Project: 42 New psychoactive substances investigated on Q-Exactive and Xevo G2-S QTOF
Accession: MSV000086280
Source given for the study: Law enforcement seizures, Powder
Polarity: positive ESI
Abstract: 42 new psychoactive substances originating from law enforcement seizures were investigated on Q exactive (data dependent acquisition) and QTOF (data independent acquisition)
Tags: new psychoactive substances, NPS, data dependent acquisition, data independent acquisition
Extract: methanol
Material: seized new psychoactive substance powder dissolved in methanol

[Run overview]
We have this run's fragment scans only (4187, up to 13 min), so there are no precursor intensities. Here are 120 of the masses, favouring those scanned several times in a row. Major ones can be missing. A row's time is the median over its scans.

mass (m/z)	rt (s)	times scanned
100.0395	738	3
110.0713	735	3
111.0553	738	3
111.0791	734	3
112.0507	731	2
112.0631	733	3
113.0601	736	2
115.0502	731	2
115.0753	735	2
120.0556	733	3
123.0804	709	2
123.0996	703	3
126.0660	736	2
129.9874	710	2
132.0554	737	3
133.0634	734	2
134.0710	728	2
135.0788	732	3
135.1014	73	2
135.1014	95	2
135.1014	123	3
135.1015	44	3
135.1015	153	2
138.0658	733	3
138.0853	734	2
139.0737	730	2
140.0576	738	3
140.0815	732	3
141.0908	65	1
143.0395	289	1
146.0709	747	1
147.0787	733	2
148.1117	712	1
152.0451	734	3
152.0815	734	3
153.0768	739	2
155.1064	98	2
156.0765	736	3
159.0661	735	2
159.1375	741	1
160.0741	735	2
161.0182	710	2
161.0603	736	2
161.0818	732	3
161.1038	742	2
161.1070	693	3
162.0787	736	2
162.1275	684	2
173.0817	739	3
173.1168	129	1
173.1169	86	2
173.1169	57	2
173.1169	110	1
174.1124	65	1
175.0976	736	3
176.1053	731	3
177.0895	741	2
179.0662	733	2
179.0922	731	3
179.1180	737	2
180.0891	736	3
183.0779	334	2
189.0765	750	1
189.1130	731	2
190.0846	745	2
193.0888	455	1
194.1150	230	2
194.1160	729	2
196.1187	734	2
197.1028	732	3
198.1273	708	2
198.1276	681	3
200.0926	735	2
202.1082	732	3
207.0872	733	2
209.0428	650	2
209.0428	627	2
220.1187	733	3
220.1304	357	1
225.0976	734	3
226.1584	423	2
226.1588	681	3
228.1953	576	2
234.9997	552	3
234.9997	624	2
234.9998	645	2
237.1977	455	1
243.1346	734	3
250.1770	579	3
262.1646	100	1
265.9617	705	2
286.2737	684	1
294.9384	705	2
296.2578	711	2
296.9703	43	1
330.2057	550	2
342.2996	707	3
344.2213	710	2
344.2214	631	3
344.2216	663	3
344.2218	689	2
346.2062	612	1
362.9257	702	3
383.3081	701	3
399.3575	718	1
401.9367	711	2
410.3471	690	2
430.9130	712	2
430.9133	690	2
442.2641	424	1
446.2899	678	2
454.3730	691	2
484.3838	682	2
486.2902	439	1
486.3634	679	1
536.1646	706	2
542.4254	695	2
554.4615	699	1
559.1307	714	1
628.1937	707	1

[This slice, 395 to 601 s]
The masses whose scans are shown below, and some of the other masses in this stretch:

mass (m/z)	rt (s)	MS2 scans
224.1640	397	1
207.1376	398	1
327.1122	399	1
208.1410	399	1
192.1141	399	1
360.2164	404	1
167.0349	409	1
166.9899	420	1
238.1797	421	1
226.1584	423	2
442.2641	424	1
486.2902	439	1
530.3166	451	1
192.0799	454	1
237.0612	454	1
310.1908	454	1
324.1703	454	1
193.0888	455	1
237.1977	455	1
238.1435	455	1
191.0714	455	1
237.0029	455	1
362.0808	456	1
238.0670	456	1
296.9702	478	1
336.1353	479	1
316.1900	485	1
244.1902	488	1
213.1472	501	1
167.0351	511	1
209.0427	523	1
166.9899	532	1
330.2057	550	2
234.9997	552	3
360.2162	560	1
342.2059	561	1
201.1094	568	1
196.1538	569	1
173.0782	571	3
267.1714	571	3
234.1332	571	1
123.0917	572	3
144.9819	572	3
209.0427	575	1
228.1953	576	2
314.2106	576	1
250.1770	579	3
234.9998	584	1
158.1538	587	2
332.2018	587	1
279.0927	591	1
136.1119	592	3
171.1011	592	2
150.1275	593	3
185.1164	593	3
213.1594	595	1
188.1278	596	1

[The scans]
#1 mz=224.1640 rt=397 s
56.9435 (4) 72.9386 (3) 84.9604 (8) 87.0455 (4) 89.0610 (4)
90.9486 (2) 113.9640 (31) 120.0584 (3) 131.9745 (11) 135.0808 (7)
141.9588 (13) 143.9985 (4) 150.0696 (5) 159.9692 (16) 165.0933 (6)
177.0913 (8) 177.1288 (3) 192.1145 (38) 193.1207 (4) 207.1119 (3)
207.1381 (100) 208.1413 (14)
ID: Composition C13H22NO2+; not identified further. Confidence 0.95. Class: Benzene and substituted derivatives.
Annotated peaks:
135.0808 C9H11O+ (C4H11NO lost)
192.1145 C12H16O2+•
207.1381 C13H19O2+ (NH3 lost)

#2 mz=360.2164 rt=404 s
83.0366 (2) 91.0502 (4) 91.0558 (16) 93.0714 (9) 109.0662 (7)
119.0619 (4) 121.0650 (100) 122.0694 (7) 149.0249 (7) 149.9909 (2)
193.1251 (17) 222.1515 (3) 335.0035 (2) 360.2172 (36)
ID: Composition C21H30NO4+; not identified further. Confidence 0.98.
Annotated peaks:
121.0650 C8H9O+
360.2172 precursor

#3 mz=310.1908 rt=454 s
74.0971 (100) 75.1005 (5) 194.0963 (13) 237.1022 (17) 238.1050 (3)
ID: Tentative composition C19H24N3O+. Confidence 0.89.
Annotated peaks:
74.0971 C4H12N+
194.0963 C14H12N+ (C5H12N2O lost)
237.1022 C15H13N2O+ (C4H11N lost)

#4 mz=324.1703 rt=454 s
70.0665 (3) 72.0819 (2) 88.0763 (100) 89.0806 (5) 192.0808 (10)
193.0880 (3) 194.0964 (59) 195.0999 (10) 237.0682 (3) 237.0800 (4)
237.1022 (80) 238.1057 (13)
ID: Ion C19H22N3O2+, likely [M+H]+ of C19H21N3O2; structure open. Confidence 0.82.
Annotated peaks:
88.0763 C4H10NO+
192.0808 C14H10N+ (C5H12N2O2 lost)
194.0964 C14H12N+ (C5H10N2O2 lost)
237.1022 C15H13N2O+ (C4H9NO lost)

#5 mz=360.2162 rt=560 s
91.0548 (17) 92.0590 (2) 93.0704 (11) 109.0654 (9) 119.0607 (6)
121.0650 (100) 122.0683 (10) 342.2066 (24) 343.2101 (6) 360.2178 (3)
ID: Composition C21H30NO4+; not identified further. Confidence 0.98.
Annotated peaks:
91.0548 C7H7+
93.0704 C7H9+
109.0654 C7H9O+
121.0650 C8H9O+
342.2066 C21H28NO3+ (H2O lost)
360.2178 precursor

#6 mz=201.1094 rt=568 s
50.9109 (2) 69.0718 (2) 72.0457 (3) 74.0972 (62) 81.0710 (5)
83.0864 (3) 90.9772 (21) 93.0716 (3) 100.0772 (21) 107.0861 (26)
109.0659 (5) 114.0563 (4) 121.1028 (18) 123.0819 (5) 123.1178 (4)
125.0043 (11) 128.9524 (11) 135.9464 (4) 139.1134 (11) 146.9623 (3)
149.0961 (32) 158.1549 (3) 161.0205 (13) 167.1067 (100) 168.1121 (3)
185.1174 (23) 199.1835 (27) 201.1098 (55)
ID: Unknown.

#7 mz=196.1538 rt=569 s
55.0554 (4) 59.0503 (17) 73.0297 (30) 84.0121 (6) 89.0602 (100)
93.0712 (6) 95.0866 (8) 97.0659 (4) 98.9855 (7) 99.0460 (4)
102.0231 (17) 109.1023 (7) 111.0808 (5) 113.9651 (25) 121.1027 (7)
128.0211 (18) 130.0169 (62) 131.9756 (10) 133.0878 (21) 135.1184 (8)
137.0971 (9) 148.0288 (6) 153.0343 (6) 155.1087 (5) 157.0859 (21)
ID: Tentative composition C8H22NO4+. This spectrum alone may not be enough to confirm it.

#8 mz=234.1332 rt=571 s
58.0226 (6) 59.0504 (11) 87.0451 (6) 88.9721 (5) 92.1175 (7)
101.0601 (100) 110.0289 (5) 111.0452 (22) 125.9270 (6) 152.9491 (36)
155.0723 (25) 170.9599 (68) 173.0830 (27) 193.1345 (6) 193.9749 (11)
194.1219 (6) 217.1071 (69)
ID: Tentative composition C10H20NO5+. This spectrum alone may not be enough to confirm it. Confidence 0.55.
Annotated peaks:
87.0451 C4H7O2+ (C6H13NO3 lost)
101.0601 C5H9O2+ (C5H11NO3 lost)
111.0452 C6H7O2+
217.1071 C10H17O5+ (NH3 lost)
Structure candidates for C10H16O5 [M+NH4]+, most likely first:
Lactone G (AA-DEG), O=C1CCCCC(=O)OCCOCCO1 (0.33)
other (0.67)

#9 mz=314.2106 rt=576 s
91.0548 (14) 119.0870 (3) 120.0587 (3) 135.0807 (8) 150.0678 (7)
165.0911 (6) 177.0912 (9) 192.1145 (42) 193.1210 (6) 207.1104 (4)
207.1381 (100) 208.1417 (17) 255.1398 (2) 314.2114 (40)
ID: Composition C20H28NO2+; not identified further. Confidence 0.93.
Annotated peaks:
91.0548 C7H7+
135.0807 C9H11O+ (C11H17NO lost)
165.0911 C10H13O2+ (C10H15N lost)
177.0912 C11H13O2+ (C9H15N lost)
192.1145 C12H16O2+•
207.1381 C13H19O2+ (C7H9N lost)
314.2114 precursor

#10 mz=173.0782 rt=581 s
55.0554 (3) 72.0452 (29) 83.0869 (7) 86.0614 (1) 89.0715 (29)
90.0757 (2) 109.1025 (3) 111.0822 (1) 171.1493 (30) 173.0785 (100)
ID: Composition C6H14NaO4+; not identified further. Another ion of the same compound would help confirm this.

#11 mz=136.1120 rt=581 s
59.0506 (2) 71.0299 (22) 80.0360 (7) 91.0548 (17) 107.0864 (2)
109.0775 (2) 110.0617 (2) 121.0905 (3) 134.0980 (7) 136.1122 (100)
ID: Composition C9H14N+; not identified further.

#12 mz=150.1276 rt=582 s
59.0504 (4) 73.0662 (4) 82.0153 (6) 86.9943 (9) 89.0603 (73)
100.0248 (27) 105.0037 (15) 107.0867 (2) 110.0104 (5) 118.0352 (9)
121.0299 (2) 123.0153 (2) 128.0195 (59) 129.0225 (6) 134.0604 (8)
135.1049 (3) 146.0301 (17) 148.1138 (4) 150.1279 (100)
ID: Tentative composition C10H16N+. This spectrum alone may not be enough to confirm it. Some main peaks are unassigned, so the spectrum may be mixed.

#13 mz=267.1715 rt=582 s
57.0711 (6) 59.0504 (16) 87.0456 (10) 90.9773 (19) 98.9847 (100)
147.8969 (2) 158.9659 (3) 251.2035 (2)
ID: Ion C12H28O4P+, likely [M+H]+ of C12H27O4P; structure open. Confidence 0.89. Class: Organic phosphoric acids and derivatives. A better scan would help confirm this.
Annotated peaks:
98.9847 H4O4P+ (C12H24 lost)
Structure candidates for C12H27O4P [M+H]+, most likely first:
Tributyl phosphate, CCCCOP(=O)(OCCCC)OCCCC (0.19)
Triisobutyl phosphate, CC(C)COP(=O)(OCC(C)C)OCC(C)C (0.07)
other (0.74)

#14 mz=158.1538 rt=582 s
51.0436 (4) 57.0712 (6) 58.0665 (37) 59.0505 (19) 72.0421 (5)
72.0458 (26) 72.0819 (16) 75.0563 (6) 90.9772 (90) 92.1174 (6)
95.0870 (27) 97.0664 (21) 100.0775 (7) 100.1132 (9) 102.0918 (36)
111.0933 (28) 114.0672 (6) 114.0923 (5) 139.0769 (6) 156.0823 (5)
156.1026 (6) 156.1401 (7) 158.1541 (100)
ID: Composition C9H20NO+; not identified further. A better scan would help confirm this.

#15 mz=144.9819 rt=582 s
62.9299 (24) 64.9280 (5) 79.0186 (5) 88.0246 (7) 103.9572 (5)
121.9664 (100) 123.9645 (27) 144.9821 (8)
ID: Likely inorganic or metal-containing ion. Confidence 0.80.

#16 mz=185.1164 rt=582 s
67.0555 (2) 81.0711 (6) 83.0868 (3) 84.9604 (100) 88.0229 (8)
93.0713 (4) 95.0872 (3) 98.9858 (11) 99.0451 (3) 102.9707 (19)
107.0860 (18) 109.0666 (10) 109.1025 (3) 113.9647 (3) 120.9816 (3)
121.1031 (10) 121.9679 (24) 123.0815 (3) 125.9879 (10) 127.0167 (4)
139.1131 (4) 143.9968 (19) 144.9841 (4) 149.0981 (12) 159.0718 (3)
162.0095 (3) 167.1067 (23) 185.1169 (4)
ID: Tentative composition C10H17O3+. This spectrum alone may not be enough to confirm it. Some main peaks are unassigned, so the spectrum may be mixed.

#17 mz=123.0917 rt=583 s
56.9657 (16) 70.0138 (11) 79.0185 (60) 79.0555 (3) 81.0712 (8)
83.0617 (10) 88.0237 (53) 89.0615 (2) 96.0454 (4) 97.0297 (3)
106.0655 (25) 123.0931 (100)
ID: Tentative composition C7H11N2+. This spectrum alone may not be enough to confirm it.

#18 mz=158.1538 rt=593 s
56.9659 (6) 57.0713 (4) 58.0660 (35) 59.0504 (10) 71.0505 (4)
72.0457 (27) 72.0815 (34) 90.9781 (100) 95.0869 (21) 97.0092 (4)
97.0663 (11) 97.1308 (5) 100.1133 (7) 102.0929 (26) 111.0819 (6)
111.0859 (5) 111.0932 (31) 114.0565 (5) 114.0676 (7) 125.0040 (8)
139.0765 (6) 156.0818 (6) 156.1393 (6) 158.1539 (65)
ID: Composition C9H20NO+; not identified further. A better scan would help confirm this.

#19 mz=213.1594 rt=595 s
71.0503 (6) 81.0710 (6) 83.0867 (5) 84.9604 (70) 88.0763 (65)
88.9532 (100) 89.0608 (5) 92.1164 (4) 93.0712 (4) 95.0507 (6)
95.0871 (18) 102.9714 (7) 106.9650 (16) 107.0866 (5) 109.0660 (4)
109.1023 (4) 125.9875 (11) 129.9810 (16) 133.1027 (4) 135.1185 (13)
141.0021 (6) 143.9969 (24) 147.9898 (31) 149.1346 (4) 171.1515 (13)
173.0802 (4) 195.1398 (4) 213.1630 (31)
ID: Tentative composition C11H21N2O2+. This spectrum alone may not be enough to confirm it. Some main peaks are unassigned, so the spectrum may be mixed.

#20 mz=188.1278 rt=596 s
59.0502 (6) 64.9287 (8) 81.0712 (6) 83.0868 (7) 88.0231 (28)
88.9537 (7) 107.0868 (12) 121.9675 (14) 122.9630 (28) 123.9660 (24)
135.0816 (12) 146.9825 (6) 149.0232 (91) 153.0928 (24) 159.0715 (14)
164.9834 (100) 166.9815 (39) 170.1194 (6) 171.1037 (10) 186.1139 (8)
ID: Ion C9H18NO3+, likely [M+NH4]+ of C9H14O3; structure open. Some main peaks are unassigned, so the spectrum may be mixed.

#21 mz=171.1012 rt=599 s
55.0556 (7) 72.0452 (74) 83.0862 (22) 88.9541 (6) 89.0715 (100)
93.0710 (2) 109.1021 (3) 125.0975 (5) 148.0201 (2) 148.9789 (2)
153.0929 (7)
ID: Composition C9H15O3+; not identified further. Another ion of the same compound would help confirm this. Some main peaks are unassigned, so the spectrum may be mixed.

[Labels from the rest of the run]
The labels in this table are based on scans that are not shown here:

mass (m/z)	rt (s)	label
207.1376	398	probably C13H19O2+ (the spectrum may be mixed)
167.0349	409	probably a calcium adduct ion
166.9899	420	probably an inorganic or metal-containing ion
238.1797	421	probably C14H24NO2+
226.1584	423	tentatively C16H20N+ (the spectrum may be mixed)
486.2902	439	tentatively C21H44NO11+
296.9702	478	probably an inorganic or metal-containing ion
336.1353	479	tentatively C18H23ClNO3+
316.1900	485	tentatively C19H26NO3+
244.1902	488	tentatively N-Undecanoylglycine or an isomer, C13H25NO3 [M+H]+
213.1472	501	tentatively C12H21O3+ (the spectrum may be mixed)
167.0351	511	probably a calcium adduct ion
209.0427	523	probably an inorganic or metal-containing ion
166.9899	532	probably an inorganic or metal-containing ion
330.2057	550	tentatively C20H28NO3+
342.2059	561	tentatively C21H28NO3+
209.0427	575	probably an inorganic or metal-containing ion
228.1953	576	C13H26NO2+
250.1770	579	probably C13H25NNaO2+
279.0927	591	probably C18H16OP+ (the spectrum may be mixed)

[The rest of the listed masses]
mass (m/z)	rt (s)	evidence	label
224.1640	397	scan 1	C13H22NO2+
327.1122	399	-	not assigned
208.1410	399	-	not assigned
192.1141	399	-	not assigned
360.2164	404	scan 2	C21H30NO4+
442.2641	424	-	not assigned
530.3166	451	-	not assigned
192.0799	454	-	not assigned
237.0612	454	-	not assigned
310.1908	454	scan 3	tentatively C19H24N3O+
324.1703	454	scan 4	probably C19H21N3O2 [M+H]+
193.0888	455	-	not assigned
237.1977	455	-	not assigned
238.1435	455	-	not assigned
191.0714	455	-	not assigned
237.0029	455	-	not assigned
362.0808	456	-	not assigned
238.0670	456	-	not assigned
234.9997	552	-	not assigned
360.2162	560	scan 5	C21H30NO4+
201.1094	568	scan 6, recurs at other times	not assigned (perhaps background, or a peak's tail)
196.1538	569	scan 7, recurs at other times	tentatively C8H22NO4+ (perhaps background, or a peak's tail)
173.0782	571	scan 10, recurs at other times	probably C6H14NaO4+ (perhaps background, or a peak's tail)
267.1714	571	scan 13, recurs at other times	probably C12H27O4P [M+H]+ (perhaps background, or a peak's tail)
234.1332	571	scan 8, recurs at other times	tentatively C10H20NO5+ (perhaps background, or a peak's tail)
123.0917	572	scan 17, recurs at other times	tentatively C7H11N2+ (perhaps background, or a peak's tail)
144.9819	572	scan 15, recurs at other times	probably an inorganic or metal-containing ion (perhaps background, or a peak's tail)
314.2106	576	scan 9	C20H28NO2+
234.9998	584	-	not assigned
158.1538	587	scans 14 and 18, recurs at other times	probably C9H20NO+ (perhaps background, or a peak's tail)
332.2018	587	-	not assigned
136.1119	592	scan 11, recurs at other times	probably C9H14N+ (perhaps background, or a peak's tail)
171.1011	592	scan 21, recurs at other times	probably C9H15O3+ (the spectrum may be mixed) (perhaps background, or a peak's tail)
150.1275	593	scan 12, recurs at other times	tentatively C10H16N+ (the spectrum may be mixed) (perhaps background, or a peak's tail)
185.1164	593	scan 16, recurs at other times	tentatively C10H17O3+ (the spectrum may be mixed) (perhaps background, or a peak's tail)
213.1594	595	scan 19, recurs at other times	tentatively C11H21N2O2+ (the spectrum may be mixed) (perhaps background, or a peak's tail)
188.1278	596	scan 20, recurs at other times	probably C9H14O3 [M+NH4]+ (the spectrum may be mixed) (perhaps background, or a peak's tail)